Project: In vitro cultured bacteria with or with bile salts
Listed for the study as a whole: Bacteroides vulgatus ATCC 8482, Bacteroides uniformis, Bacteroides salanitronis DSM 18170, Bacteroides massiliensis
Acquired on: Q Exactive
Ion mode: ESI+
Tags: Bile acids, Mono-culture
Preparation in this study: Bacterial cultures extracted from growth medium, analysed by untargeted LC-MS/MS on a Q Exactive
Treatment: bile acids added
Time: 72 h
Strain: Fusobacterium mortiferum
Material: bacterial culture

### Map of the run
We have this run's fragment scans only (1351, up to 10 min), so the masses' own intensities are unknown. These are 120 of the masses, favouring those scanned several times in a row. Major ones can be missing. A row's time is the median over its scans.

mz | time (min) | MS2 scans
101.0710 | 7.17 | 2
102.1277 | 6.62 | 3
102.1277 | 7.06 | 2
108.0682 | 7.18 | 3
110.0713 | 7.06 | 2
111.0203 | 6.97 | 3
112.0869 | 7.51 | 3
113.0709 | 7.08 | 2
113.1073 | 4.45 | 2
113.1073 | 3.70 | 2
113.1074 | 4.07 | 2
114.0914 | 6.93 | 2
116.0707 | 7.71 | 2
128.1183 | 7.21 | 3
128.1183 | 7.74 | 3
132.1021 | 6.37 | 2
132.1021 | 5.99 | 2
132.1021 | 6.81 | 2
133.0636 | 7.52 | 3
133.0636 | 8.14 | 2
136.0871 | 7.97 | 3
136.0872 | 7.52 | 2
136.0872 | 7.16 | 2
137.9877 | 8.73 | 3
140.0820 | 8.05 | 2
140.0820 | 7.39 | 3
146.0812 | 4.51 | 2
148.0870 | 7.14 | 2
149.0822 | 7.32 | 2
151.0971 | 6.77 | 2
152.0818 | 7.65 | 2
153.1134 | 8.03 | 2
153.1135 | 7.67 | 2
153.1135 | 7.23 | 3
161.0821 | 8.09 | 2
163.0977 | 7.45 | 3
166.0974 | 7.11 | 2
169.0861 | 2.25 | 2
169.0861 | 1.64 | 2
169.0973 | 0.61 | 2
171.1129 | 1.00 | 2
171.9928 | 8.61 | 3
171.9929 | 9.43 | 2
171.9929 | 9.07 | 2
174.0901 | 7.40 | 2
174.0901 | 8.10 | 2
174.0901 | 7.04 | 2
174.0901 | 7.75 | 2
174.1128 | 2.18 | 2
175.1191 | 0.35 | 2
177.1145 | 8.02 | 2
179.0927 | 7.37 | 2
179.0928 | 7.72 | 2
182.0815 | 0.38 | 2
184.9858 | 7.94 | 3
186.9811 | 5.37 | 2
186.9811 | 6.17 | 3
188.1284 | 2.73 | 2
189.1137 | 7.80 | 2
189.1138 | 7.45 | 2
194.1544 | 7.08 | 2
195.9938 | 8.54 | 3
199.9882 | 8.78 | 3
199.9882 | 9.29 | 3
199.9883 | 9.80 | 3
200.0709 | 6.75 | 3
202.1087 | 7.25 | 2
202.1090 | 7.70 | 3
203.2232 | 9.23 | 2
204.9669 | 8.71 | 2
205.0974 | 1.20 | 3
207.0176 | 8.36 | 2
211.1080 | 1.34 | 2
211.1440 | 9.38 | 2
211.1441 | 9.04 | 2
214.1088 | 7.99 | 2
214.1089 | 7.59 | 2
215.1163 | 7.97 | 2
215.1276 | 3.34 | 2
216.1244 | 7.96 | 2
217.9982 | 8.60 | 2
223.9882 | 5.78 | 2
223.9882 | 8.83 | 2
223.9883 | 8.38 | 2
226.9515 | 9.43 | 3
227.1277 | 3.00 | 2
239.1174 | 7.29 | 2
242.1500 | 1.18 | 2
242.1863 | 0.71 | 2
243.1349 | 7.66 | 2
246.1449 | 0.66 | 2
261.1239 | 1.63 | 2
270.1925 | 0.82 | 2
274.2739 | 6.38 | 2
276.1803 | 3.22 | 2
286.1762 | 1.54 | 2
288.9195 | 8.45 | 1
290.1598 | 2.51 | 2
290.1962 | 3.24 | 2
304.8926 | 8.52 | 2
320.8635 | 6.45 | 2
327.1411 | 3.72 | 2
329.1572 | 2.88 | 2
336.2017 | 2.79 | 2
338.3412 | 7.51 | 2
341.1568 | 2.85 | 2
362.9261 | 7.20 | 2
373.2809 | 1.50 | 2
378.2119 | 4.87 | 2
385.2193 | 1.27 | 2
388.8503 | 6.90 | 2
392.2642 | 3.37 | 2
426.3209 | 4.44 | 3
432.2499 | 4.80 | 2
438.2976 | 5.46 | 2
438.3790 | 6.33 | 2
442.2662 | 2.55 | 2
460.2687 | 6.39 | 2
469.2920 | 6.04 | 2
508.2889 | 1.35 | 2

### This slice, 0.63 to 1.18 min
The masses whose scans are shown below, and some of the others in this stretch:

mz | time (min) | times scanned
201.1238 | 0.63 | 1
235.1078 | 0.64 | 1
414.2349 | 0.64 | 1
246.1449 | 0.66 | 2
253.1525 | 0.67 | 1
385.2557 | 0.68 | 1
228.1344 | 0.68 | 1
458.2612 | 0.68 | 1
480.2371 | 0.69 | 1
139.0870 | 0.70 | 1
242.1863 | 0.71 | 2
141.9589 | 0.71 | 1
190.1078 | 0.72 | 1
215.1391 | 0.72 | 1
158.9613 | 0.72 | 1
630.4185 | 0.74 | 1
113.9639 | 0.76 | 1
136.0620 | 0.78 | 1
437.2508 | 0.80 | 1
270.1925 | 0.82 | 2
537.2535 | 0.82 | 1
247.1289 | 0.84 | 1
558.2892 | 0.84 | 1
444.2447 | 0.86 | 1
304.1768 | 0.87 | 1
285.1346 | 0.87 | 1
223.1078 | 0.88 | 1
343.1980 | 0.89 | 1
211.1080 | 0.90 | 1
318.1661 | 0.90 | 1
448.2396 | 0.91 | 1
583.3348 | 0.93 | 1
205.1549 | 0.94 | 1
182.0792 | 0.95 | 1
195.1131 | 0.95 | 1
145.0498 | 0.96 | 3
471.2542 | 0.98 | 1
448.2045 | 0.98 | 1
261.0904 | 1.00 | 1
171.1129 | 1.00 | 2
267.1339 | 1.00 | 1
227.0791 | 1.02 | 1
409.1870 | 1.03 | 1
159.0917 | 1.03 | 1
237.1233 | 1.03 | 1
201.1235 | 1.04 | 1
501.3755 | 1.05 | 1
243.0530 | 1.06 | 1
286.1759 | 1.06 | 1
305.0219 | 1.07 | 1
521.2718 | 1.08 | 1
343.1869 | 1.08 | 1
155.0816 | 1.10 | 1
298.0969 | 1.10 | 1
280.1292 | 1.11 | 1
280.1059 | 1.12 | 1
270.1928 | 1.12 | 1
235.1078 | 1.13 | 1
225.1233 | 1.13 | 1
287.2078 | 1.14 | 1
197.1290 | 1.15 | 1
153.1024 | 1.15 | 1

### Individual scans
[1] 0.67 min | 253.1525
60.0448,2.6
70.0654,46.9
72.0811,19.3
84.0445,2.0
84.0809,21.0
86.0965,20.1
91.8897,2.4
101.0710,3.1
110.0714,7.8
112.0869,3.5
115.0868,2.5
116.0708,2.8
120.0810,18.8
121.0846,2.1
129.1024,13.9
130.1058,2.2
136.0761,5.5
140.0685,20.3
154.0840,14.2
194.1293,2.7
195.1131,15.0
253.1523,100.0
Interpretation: Likely formula C11H22N2O3 ([M+Na]+, ion C11H22N2NaO3+). Class: Carboxylic acids and derivatives.
Fragment ions: m/z 253.1523 precursor; m/z 154.0840 C6H13NNaO2+; m/z 140.0685 C5H11NNaO2+; m/z 136.0761 C8H10NO+; m/z 129.1024 C6H13N2O+; m/z 120.0810 C8H10N+; m/z 116.0708 C5H10NO2+; m/z 115.0868 C5H11N2O+; m/z 101.0710 C4H9N2O+; m/z 86.0965 C5H12N+; m/z 84.0809 C5H10N+; m/z 84.0445 C4H6NO+; m/z 72.0811 C4H10N+; m/z 70.0654 C4H8N+; m/z 60.0448 C2H6NO+

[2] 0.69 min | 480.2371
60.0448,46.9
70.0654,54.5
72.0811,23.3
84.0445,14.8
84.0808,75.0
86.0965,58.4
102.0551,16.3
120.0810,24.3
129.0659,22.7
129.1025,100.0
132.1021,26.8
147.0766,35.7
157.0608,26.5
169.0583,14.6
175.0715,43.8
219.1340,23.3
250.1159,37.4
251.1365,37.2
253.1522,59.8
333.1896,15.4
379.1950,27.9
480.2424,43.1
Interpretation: Fragments with one fitting formula: 157.0608 C6H9N2O3+, 147.0766 C5H11N2O3+, 132.1021 C6H14NO2+, 129.1025 C6H13N2O+, 129.0659 C5H9N2O2+, 120.0810 C8H10N+, 102.0551 C4H8NO2+, 86.0965 C5H12N+, 84.0808 C5H10N+, 84.0445 C4H6NO+, 72.0811 C4H10N+, 70.0654 C4H8N+, 60.0448 C2H6NO+. Commonly read as 120.0810 (phenylalanine immonium), 86.0965 (leucine or isoleucine immonium), 84.0808 (lysine or pipecolate immonium), though other structures fit. No confident formula. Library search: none.

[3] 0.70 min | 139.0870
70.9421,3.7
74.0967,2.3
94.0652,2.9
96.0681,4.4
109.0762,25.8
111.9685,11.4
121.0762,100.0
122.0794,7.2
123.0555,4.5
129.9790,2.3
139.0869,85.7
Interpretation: Likely formula C7H10N2O ([M+H]+, ion C7H11N2O+).
Ranked candidates for C7H10N2O [M+H]+: 3-(2-methyl-1H-imidazol-5-yl)prop-2-en-1-ol, Cc1ncc(C=CCO)[nH]1: 8%; 3-(5-methyl-1H-imidazol-4-yl)prop-2-en-1-ol, Cc1[nH]cnc1C=CCO: 7%; none of these: 85%
Fragment ions: m/z 139.0869 precursor; m/z 123.0555 C6H7N2O+; m/z 121.0762 C7H9N2+; m/z 109.0762 C6H9N2+

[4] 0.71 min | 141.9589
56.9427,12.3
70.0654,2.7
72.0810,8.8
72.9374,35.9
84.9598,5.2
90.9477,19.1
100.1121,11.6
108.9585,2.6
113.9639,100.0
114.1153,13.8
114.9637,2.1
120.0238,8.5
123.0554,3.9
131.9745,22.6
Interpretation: Reads as inorganic or metal-containing ion.

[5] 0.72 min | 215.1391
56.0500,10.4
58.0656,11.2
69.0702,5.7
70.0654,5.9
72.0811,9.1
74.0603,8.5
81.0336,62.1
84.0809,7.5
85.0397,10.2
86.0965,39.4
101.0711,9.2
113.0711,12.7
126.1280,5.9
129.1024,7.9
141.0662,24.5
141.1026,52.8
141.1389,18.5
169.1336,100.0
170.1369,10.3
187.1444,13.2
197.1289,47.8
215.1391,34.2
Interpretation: Likely formula C10H18N2O3 ([M+H]+, ion C10H19N2O3+).
Ranked candidates for C10H18N2O3 [M+H]+: CC(C)CC1NC(=O)C(C(C)O)NC1=O: 23%; 3-butan-2-yl-6-(1-hydroxyethyl)piperazine-2,5-dione, CCC(C)C1NC(=O)C(C(C)O)NC1=O (in silico): 10%; CC(C)CC1NC(C(C)C(=O)O)NC1=O: 3%; none of these: 64%
Fragment ions: m/z 215.1391 precursor; m/z 197.1289 C10H17N2O2+; m/z 187.1444 C9H19N2O2+; m/z 169.1336 C9H17N2O+; m/z 141.1389 C8H17N2+; m/z 141.1026 C7H13N2O+; m/z 141.0662 C6H9N2O2+; m/z 129.1024 C6H13N2O+; m/z 126.1280 C8H16N+; m/z 113.0711 C5H9N2O+; m/z 101.0711 C4H9N2O+; m/z 86.0965 C5H12N+; m/z 85.0397 C3H5N2O+; m/z 84.0809 C5H10N+; m/z 81.0336 C5H5O+; m/z 74.0603 C3H8NO+; m/z 72.0811 C4H10N+; m/z 70.0654 C4H8N+; m/z 69.0702 C5H9+; m/z 58.0656 C3H8N+; m/z 56.0500 C3H6N+

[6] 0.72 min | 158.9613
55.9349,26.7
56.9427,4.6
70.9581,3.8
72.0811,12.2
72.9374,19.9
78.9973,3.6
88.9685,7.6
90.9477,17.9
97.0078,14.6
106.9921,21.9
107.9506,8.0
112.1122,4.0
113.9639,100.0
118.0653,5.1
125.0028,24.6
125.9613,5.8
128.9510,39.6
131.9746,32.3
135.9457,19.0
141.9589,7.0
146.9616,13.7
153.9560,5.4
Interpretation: Reads as salt cluster ion.

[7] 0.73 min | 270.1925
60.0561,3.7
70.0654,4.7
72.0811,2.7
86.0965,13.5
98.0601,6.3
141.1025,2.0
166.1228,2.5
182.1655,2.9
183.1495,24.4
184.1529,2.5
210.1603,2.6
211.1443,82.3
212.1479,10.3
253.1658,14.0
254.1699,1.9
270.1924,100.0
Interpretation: Tentatively cyclo(L-Leu-Arg), CC(C)CC1NC(=O)C(CCCNC(=N)N)NC1=O or a related isomer (C12H23N5O2, [M+H]+). Class: Carboxylic acids and derivatives.
Ranked candidates for C12H23N5O2 [M+H]+: cyclo(L-Leu-Arg), CC(C)CC1NC(=O)C(CCCNC(=N)N)NC1=O: 36%; CCC(C)C1NC(=O)C(CCCNC(=N)N)NC1=O (in silico): 8%; none of these: 56%
Fragment ions: m/z 270.1924 precursor; m/z 253.1658 C12H21N4O2+; m/z 211.1443 C11H19N2O2+; m/z 183.1495 C10H19N2O+; m/z 98.0601 C5H8NO+; m/z 86.0965 C5H12N+; m/z 70.0654 C4H8N+

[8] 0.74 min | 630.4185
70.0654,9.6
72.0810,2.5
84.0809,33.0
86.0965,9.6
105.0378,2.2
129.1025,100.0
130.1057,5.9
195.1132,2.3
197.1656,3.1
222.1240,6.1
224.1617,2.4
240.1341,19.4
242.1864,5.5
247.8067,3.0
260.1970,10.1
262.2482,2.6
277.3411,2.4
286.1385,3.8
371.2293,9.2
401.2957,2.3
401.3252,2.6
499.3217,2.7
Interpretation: Tentatively CC(C)CC(N)C(=O)NC(CCCCN)C(=O)NC(CCC(=O)O)C(=O)NC(CCCCN)C(=O)NC(CC(C)C)C(=O)O or a related isomer (C29H55N7O8, [M+H]+).
Fragment ions: m/z 371.2293 C17H31N4O5+; m/z 260.1970 C12H26N3O3+; m/z 242.1864 C12H24N3O2+; m/z 240.1341 C11H18N3O3+; m/z 222.1240 C11H16N3O2+; m/z 129.1025 C6H13N2O+; m/z 86.0965 C5H12N+; m/z 84.0809 C5H10N+; m/z 70.0654 C4H8N+

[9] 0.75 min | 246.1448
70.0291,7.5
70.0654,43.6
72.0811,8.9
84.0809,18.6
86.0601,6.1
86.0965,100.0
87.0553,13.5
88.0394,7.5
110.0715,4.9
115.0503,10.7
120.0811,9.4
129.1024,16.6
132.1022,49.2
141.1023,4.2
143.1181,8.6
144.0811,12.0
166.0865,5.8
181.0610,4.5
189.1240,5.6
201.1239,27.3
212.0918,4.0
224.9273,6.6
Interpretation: Likely formula C10H19N3O4 ([M+H]+, ion C10H20N3O4+). Class: Carboxylic acids and derivatives.
Ranked candidates for C10H19N3O4 [M+H]+: Gly-Gly-Ile, CCC(C)C(NC(=O)CNC(=O)CN)C(=O)O: 11%; Gly-Gly-Leu, CC(C)CC(NC(=O)CNC(=O)CN)C(=O)O: 7%; none of these: 82%
Fragment ions: m/z 201.1239 C9H17N2O3+; m/z 189.1240 C8H17N2O3+; m/z 166.0865 C9H12NO2+; m/z 143.1181 C7H15N2O+; m/z 141.1023 C7H13N2O+; m/z 132.1022 C6H14NO2+; m/z 129.1024 C6H13N2O+; m/z 120.0811 C8H10N+; m/z 115.0503 C4H7N2O2+; m/z 110.0715 C5H8N3+; m/z 88.0394 C3H6NO2+; m/z 87.0553 C3H7N2O+; m/z 86.0965 C5H12N+; m/z 86.0601 C4H8NO+; m/z 84.0809 C5H10N+; m/z 72.0811 C4H10N+; m/z 70.0654 C4H8N+; m/z 70.0291 C3H4NO+

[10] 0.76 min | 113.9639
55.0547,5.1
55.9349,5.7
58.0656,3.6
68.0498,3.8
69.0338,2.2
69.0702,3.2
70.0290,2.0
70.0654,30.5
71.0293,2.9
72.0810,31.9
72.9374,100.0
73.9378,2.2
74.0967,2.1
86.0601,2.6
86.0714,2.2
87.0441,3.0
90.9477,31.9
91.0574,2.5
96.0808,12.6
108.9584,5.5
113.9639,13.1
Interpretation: Likely iron adduct ion: FeC2H4NO+. This scan alone may not settle the call.

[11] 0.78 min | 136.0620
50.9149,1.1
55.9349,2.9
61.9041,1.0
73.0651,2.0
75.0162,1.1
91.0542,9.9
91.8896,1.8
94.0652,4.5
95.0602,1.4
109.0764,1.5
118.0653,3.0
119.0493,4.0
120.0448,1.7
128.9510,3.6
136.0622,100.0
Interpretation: Ion formula probably C5H6N5+.

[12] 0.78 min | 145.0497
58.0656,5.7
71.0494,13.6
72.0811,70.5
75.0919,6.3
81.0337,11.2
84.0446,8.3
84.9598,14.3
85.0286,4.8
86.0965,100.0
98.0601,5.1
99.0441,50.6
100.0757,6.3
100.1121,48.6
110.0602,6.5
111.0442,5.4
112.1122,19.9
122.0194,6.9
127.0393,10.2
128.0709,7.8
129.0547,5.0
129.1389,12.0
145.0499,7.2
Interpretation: Mass differences fit H2O to 127.0393, CH2O2 to 99.0441, CH2O2 + H2O to 81.0337, C2H2O3 to 71.0494. Fragments with one fitting formula: 127.0393 C6H7O3+, 111.0442 C6H7O2+, 110.0602 C6H8NO+, 99.0441 C5H7O2+, 84.0446 C4H6NO+, 81.0337 C5H5O+, 71.0494 C4H7O+. No confident formula. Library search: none.

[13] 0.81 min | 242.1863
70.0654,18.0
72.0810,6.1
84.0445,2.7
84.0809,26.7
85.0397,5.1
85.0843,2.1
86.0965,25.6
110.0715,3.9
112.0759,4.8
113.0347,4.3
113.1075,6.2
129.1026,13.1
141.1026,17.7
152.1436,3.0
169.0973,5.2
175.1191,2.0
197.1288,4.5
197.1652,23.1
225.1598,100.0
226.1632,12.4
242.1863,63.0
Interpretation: Likely formula C12H23N3O2 ([M+H]+, ion C12H24N3O2+).
Ranked candidates for C12H23N3O2 [M+H]+: 3-(4-aminobutyl)-6-(2-methylpropyl)piperazine-2,5-dione, CC(C)CC1NC(=O)C(CCCCN)NC1=O: 40%; 3-(4-aminobutyl)-6-[(2S)-butan-2-yl]piperazine-2,5-dione, CCC(C)C1NC(=O)C(CCCCN)NC1=O (in silico): 10%; none of these: 50%
Fragment ions: m/z 242.1863 precursor; m/z 225.1598 C12H21N2O2+; m/z 197.1652 C11H21N2O+; m/z 197.1288 C10H17N2O2+; m/z 169.0973 C8H13N2O2+; m/z 141.1026 C7H13N2O+; m/z 129.1026 C6H13N2O+; m/z 113.1075 C6H13N2+; m/z 113.0347 C4H5N2O2+; m/z 112.0759 C6H10NO+; m/z 86.0965 C5H12N+; m/z 85.0397 C3H5N2O+; m/z 84.0809 C5H10N+; m/z 72.0810 C4H10N+; m/z 70.0654 C4H8N+

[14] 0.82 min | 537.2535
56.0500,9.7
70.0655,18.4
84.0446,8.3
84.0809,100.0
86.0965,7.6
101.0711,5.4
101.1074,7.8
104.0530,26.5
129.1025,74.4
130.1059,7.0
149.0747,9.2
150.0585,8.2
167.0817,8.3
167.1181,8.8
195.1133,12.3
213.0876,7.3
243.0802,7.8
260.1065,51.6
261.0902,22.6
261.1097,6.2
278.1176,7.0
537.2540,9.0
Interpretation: Fragments with one fitting formula: 167.1181 C9H15N2O+, 167.0817 C8H11N2O2+, 129.1025 C6H13N2O+, 101.1074 C5H13N2+, 101.0711 C4H9N2O+, 86.0965 C5H12N+, 84.0809 C5H10N+, 84.0446 C4H6NO+, 70.0655 C4H8N+, 56.0500 C3H6N+. Commonly read as 84.0809 (lysine or pipecolate immonium), 70.0655 (proline immonium), though other structures fit. Formula candidates: C29H37N4O4S+ 0.08. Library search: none.

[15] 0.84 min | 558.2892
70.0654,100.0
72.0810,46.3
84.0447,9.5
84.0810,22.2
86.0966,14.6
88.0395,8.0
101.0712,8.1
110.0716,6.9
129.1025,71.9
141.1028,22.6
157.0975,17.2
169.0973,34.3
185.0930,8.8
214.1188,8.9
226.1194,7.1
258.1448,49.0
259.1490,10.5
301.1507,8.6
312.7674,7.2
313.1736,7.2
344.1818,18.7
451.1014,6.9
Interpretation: Fragments with one fitting formula: 169.0973 C8H13N2O2+, 157.0975 C7H13N2O2+, 141.1028 C7H13N2O+, 129.1025 C6H13N2O+, 101.0712 C4H9N2O+, 88.0395 C3H6NO2+, 86.0966 C5H12N+, 84.0810 C5H10N+, 84.0447 C4H6NO+, 72.0810 C4H10N+, 70.0654 C4H8N+. Commonly read as 84.0810 (lysine or pipecolate immonium), 70.0654 (proline immonium), though other structures fit. No confident formula. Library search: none.

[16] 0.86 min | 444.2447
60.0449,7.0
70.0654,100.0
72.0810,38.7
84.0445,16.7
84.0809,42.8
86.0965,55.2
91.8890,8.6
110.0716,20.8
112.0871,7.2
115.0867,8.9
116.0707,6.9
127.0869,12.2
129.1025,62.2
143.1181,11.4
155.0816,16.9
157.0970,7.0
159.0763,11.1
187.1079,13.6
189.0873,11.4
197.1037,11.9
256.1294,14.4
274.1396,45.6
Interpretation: Likely formula C19H33N5O7 ([M+H]+, ion C19H34N5O7+). This scan alone may not settle the call.
Fragment ions: m/z 274.1396 C11H20N3O5+; m/z 256.1294 C11H18N3O4+; m/z 197.1037 C8H13N4O2+; m/z 189.0873 C7H13N2O4+; m/z 187.1079 C8H15N2O3+; m/z 159.0763 C6H11N2O3+; m/z 157.0970 C7H13N2O2+; m/z 155.0816 C7H11N2O2+; m/z 143.1181 C7H15N2O+; m/z 129.1025 C6H13N2O+; m/z 127.0869 C6H11N2O+; m/z 116.0707 C5H10NO2+; m/z 115.0867 C5H11N2O+; m/z 112.0871 C5H10N3+; m/z 110.0716 C5H8N3+; m/z 86.0965 C5H12N+; m/z 84.0809 C5H10N+; m/z 84.0445 C4H6NO+; m/z 72.0810 C4H10N+; m/z 70.0654 C4H8N+; m/z 60.0449 C2H6NO+

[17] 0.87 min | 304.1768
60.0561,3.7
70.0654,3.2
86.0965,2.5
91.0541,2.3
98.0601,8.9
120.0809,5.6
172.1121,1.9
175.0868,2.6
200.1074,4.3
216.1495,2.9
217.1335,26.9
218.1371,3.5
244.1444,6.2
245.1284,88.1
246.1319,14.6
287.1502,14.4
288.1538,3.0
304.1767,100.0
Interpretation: [M+H]+ of C15H21N5O2; probably N=C(N)NCCCC1NC(=O)C(Cc2ccccc2)NC1=O or a near isomer. Class: Carboxylic acids and derivatives.
Fragment ions: m/z 304.1767 precursor; m/z 287.1502 C15H19N4O2+; m/z 245.1284 C14H17N2O2+; m/z 244.1444 C14H18N3O+; m/z 217.1335 C13H17N2O+; m/z 200.1074 C13H14NO+; m/z 120.0809 C8H10N+; m/z 98.0601 C5H8NO+

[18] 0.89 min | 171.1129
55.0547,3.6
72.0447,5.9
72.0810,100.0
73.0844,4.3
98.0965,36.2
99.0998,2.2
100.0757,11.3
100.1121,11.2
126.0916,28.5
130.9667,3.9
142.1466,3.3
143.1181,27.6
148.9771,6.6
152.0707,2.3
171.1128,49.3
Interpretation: The ion is C8H15N2O2+. Class: Carboxylic acids and derivatives.
Fragment ions: m/z 171.1128 precursor; m/z 143.1181 C7H15N2O+; m/z 126.0916 C7H12NO+; m/z 100.1121 C6H14N+; m/z 100.0757 C5H10NO+; m/z 98.0965 C6H12N+; m/z 72.0810 C4H10N+; m/z 72.0447 C3H6NO+

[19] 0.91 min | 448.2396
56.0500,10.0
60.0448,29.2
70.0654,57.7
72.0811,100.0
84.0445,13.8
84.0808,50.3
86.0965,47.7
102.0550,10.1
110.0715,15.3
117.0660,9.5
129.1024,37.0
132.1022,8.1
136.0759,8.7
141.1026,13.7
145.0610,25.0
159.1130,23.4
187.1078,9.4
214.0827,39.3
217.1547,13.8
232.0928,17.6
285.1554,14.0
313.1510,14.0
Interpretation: Ion formula probably C18H34N5O8+. This ion alone may not settle the call.
Fragment ions: m/z 313.1510 C13H21N4O5+; m/z 232.0928 C8H14N3O5+; m/z 217.1547 C10H21N2O3+; m/z 214.0827 C8H12N3O4+; m/z 187.1078 C8H15N2O3+; m/z 159.1130 C7H15N2O2+; m/z 145.0610 C5H9N2O3+; m/z 141.1026 C7H13N2O+; m/z 136.0759 C8H10NO+; m/z 132.1022 C6H14NO2+; m/z 129.1024 C6H13N2O+; m/z 117.0660 C4H9N2O2+; m/z 110.0715 C5H8N3+; m/z 102.0550 C4H8NO2+; m/z 86.0965 C5H12N+; m/z 84.0808 C5H10N+; m/z 84.0445 C4H6NO+; m/z 72.0811 C4H10N+; m/z 70.0654 C4H8N+; m/z 60.0448 C2H6NO+; m/z 56.0500 C3H6N+

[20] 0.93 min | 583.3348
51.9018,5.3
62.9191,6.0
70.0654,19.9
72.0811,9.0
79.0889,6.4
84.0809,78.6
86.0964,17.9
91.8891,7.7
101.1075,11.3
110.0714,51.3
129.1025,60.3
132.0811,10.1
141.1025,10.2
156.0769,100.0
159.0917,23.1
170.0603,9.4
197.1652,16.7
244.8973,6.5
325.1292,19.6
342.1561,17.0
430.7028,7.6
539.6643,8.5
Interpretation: Ion formula probably C29H43N8O5+.
Fragment ions: m/z 342.1561 C17H20N5O3+; m/z 325.1292 C17H17N4O3+; m/z 197.1652 C11H21N2O+; m/z 170.0603 C11H8NO+; m/z 159.0917 C10H11N2+; m/z 156.0769 C6H10N3O2+; m/z 141.1025 C7H13N2O+; m/z 132.0811 C9H10N+; m/z 129.1025 C6H13N2O+; m/z 110.0714 C5H8N3+; m/z 101.1075 C5H13N2+; m/z 86.0964 C5H12N+; m/z 84.0809 C5H10N+; m/z 72.0811 C4H10N+; m/z 70.0654 C4H8N+

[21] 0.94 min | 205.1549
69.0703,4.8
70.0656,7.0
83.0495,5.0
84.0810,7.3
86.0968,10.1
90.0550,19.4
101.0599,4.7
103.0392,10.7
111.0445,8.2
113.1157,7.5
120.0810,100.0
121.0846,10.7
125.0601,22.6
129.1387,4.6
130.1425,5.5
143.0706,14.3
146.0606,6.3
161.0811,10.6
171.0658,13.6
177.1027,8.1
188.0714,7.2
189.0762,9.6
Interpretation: Ion formula probably C9H21N2O3+.
Fragment ions: m/z 129.1387 C7H17N2+; m/z 120.0810 C8H10N+; m/z 111.0445 C6H7O2+; m/z 103.0392 C4H7O3+; m/z 101.0599 C5H9O2+; m/z 90.0550 C3H8NO2+; m/z 86.0968 C5H12N+; m/z 84.0810 C5H10N+; m/z 83.0495 C5H7O+; m/z 70.0656 C4H8N+; m/z 69.0703 C5H9+

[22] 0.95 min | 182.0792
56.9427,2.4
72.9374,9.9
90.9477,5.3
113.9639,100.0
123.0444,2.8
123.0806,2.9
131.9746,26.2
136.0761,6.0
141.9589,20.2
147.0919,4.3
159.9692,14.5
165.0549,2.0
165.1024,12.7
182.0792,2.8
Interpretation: No confident formula. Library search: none.

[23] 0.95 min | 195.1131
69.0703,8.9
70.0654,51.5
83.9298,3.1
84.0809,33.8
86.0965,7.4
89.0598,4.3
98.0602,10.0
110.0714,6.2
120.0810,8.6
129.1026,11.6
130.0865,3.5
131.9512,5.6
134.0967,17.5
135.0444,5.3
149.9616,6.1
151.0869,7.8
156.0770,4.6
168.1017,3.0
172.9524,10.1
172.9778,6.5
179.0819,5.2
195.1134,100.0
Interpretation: Tentatively O=C1C2CCCN2C(=O)C2CCCN12 or a related isomer (C10H14N2O2, [M+H]+). Class: Carboxylic acids and derivatives.
Fragment ions: m/z 195.1134 precursor; m/z 179.0819 C9H11N2O2+; m/z 168.1017 C9H14NO2+; m/z 151.0869 C8H11N2O+; m/z 135.0444 C8H7O2+; m/z 134.0967 C9H12N+; m/z 130.0865 C6H12NO2+; m/z 129.1026 C6H13N2O+; m/z 120.0810 C8H10N+; m/z 98.0602 C5H8NO+; m/z 86.0965 C5H12N+; m/z 84.0809 C5H10N+; m/z 70.0654 C4H8N+; m/z 69.0703 C5H9+

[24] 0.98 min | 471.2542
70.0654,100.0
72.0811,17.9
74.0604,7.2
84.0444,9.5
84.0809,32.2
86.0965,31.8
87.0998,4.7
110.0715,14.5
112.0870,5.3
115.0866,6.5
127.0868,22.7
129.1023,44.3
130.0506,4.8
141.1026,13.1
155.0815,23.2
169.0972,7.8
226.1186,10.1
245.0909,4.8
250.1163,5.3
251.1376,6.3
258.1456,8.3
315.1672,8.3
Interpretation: Likely formula C20H34N6O7 ([M+H]+, ion C20H35N6O7+). This scan alone may not settle the call.
Fragment ions: m/z 315.1672 C13H23N4O5+; m/z 258.1456 C11H20N3O4+; m/z 226.1186 C10H16N3O3+; m/z 169.0972 C8H13N2O2+; m/z 155.0815 C7H11N2O2+; m/z 141.1026 C7H13N2O+; m/z 130.0506 C5H8NO3+; m/z 129.1023 C6H13N2O+; m/z 127.0868 C6H11N2O+; m/z 115.0866 C5H11N2O+; m/z 112.0870 C5H10N3+; m/z 110.0715 C5H8N3+; m/z 86.0965 C5H12N+; m/z 84.0809 C5H10N+; m/z 84.0444 C4H6NO+; m/z 74.0604 C3H8NO+; m/z 72.0811 C4H10N+; m/z 70.0654 C4H8N+

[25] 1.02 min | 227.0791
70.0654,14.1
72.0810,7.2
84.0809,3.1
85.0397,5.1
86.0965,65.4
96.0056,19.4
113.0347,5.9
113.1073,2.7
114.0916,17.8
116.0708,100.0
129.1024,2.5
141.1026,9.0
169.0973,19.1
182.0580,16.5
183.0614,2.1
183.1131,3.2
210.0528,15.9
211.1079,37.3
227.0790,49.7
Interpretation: Ion formula probably C8H16KN2O3+. This ion alone may not settle the call.
Fragment ions: m/z 227.0790 precursor; m/z 210.0528 C8H13KNO3+; m/z 182.0580 C7H13KNO2+; m/z 169.0973 C8H13N2O2+; m/z 141.1026 C7H13N2O+; m/z 116.0708 C5H10NO2+; m/z 114.0916 C6H12NO+; m/z 113.0347 C4H5N2O2+; m/z 86.0965 C5H12N+; m/z 85.0397 C3H5N2O+; m/z 72.0810 C4H10N+; m/z 70.0654 C4H8N+

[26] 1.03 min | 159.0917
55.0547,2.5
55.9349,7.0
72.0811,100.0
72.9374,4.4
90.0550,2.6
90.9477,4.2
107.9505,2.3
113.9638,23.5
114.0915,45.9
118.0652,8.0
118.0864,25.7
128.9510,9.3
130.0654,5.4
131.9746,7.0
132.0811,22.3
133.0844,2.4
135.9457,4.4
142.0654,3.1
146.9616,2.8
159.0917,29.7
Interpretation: Ion formula probably C10H11N2+.

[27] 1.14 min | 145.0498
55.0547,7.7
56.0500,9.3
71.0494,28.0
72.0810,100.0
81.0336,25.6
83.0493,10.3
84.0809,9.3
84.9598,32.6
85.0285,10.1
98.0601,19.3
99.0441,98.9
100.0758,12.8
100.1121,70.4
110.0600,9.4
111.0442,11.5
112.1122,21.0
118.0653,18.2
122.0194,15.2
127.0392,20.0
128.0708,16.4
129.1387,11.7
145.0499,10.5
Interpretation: The ion is C6H9O4+. Some main peaks are unassigned, so the spectrum may be mixed.

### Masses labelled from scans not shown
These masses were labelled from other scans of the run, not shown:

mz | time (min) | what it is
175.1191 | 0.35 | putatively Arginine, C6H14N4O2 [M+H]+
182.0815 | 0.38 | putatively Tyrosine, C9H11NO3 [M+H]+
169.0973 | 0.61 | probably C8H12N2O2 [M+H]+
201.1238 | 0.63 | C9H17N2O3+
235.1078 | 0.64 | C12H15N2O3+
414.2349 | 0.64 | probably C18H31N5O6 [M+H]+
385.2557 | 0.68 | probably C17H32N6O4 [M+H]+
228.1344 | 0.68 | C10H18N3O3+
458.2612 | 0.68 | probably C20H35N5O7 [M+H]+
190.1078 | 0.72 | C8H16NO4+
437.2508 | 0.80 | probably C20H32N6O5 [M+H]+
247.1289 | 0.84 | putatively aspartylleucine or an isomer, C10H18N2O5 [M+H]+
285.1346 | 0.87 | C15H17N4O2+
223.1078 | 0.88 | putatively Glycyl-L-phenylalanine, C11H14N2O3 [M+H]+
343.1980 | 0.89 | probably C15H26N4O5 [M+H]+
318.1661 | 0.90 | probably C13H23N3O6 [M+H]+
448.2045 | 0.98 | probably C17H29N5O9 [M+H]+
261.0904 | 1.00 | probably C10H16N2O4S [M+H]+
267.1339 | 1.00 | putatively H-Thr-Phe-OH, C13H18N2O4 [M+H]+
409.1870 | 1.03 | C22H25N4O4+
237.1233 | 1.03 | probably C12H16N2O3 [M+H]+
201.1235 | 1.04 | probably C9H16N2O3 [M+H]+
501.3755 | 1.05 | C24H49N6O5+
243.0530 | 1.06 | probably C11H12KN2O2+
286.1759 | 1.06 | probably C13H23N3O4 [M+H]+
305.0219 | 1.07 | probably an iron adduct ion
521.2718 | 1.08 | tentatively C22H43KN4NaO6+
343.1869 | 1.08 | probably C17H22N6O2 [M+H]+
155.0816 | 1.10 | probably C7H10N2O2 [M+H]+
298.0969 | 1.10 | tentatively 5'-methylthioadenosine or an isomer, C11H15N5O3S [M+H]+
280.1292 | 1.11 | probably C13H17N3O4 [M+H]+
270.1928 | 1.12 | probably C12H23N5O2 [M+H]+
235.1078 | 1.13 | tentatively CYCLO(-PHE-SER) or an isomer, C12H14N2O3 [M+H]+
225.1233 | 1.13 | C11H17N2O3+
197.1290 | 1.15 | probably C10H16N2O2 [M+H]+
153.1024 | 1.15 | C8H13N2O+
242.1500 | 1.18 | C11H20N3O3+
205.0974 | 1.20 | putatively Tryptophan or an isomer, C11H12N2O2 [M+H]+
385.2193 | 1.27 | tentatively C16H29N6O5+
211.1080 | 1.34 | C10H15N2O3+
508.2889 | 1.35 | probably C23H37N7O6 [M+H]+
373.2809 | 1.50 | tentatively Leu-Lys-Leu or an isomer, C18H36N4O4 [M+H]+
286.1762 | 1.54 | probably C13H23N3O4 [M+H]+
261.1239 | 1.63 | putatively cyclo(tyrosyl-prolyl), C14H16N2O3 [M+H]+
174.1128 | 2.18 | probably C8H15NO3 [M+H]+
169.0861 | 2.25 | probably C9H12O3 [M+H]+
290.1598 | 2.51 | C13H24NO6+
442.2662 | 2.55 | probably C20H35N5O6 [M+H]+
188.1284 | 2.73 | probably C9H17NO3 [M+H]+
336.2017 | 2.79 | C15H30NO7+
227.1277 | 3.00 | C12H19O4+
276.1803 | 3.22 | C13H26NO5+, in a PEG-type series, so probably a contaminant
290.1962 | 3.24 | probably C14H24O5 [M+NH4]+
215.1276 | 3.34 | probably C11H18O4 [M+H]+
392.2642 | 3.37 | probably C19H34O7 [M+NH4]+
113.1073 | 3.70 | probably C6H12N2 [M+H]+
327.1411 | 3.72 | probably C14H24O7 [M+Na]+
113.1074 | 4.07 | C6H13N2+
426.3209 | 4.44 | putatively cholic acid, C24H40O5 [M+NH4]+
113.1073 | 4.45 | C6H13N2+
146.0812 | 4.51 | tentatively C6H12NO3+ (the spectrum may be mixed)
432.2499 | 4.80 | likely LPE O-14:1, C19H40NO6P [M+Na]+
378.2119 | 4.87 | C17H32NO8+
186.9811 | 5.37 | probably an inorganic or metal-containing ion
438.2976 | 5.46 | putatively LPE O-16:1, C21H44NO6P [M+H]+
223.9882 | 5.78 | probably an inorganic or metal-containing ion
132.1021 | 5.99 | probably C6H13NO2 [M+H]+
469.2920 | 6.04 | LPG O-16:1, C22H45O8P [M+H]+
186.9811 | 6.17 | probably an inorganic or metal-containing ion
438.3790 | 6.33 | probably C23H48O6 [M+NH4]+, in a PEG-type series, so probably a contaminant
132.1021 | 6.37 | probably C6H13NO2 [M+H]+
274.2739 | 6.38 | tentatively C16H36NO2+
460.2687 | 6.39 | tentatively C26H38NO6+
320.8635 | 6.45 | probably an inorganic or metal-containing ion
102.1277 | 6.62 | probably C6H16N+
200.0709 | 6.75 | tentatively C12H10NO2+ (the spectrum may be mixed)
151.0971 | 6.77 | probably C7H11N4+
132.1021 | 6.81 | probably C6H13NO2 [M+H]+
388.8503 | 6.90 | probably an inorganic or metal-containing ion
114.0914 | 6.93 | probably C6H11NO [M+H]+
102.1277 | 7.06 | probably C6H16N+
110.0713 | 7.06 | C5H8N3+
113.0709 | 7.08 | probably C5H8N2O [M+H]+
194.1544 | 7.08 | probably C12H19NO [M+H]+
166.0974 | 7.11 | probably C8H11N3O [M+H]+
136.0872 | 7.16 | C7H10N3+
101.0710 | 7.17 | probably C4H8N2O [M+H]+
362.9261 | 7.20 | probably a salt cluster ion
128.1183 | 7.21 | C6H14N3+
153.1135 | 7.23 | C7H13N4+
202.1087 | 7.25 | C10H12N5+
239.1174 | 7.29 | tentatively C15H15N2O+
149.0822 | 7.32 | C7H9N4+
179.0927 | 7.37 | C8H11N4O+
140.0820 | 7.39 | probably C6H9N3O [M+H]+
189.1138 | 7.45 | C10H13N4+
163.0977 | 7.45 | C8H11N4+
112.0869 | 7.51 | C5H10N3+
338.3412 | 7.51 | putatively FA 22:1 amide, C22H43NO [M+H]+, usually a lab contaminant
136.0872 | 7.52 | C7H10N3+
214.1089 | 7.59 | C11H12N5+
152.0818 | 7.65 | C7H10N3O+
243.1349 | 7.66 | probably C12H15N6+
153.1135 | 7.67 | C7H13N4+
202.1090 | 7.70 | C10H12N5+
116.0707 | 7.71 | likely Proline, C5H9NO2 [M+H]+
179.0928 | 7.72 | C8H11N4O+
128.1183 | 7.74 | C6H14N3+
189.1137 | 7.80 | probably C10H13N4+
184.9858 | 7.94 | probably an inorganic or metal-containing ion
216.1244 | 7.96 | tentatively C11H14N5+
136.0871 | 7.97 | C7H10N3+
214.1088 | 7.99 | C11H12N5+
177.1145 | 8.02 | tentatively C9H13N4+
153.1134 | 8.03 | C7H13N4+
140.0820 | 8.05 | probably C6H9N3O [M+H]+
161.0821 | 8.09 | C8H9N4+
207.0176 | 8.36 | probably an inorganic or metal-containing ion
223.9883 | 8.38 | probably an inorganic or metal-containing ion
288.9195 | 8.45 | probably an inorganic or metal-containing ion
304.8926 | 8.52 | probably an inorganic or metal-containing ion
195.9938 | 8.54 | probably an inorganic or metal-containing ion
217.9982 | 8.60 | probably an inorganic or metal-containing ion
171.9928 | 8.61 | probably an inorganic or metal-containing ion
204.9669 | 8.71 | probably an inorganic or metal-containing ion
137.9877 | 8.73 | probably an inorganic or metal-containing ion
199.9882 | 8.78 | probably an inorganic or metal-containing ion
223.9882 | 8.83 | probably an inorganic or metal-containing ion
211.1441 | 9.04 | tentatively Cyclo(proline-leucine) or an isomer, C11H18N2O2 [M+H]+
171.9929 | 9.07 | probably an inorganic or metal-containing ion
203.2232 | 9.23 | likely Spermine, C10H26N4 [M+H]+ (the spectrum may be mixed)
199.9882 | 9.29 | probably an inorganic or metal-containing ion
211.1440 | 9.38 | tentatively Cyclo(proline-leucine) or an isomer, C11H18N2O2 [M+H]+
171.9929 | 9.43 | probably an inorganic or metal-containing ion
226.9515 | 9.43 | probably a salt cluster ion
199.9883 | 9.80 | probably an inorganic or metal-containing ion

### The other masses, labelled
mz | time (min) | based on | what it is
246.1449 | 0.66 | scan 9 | probably C10H19N3O4 [M+H]+
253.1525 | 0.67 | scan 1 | probably C11H22N2O3 [M+Na]+
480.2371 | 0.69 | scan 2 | not assigned
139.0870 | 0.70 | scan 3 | probably C7H10N2O [M+H]+
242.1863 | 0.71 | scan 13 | probably C12H23N3O2 [M+H]+
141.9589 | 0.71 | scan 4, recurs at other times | probably an inorganic or metal-containing ion (perhaps background, or a peak's tail)
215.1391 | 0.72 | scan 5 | probably C10H18N2O3 [M+H]+
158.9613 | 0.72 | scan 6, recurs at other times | probably a salt cluster ion (perhaps background, or a peak's tail)
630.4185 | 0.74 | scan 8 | tentatively CC(C)CC(N)C(=O)NC(CCCCN)C(=O)NC(CCC(=O)O)C(=O)NC(CCCCN)C(=O)NC(CC(C)C)C(=O)O or an isomer, C29H55N7O8 [M+H]+
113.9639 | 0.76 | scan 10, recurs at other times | probably an iron adduct ion (perhaps background, or a peak's tail)
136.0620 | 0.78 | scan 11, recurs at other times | tentatively C5H6N5+ (perhaps background, or a peak's tail)
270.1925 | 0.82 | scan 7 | tentatively cyclo(L-Leu-Arg) or an isomer, C12H23N5O2 [M+H]+
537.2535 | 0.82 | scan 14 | not assigned
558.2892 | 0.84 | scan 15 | not assigned
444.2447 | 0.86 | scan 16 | probably C19H33N5O7 [M+H]+
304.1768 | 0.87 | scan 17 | likely N=C(N)NCCCC1NC(=O)C(Cc2ccccc2)NC1=O or an isomer, C15H21N5O2 [M+H]+
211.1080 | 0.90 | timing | probably [M+H-2H2O]+ of the molecule that gives 247.1289 (putatively aspartylleucine or an isomer)
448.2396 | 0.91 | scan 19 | tentatively C18H34N5O8+
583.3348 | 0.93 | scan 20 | tentatively C29H43N8O5+
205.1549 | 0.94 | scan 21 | tentatively C9H21N2O3+
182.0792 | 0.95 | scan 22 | not assigned
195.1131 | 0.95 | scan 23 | tentatively O=C1C2CCCN2C(=O)C2CCCN12 or an isomer, C10H14N2O2 [M+H]+
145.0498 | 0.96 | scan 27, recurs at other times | probably C6H9O4+ (the spectrum may be mixed) (perhaps background, or a peak's tail)
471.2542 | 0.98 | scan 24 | probably C20H34N6O7 [M+H]+
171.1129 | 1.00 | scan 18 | C8H15N2O2+
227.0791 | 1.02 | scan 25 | tentatively C8H16KN2O3+
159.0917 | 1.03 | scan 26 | tentatively C10H11N2+
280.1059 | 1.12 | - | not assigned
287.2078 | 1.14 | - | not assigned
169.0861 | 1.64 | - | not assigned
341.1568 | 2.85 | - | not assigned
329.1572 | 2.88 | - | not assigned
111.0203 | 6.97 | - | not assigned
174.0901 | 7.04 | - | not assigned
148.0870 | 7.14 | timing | probably [M+H-H2O]+ of the molecule that gives 166.0974 (C8H11N3O)
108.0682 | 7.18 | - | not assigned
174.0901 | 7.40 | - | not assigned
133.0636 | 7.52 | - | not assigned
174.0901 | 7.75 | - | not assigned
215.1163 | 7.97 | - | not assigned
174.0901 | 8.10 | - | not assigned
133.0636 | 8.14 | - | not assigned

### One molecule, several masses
- At 0.84 min, 2 masses probably come from one molecule, putatively aspartylleucine or an isomer (C10H18N2O5): 247.1289 [M+H]+ and 211.1080 [M+H-2H2O]+.
- At 7.11 min, 2 masses probably come from one molecule, C8H11N3O: 166.0974 [M+H]+ and 148.0870 [M+H-H2O]+.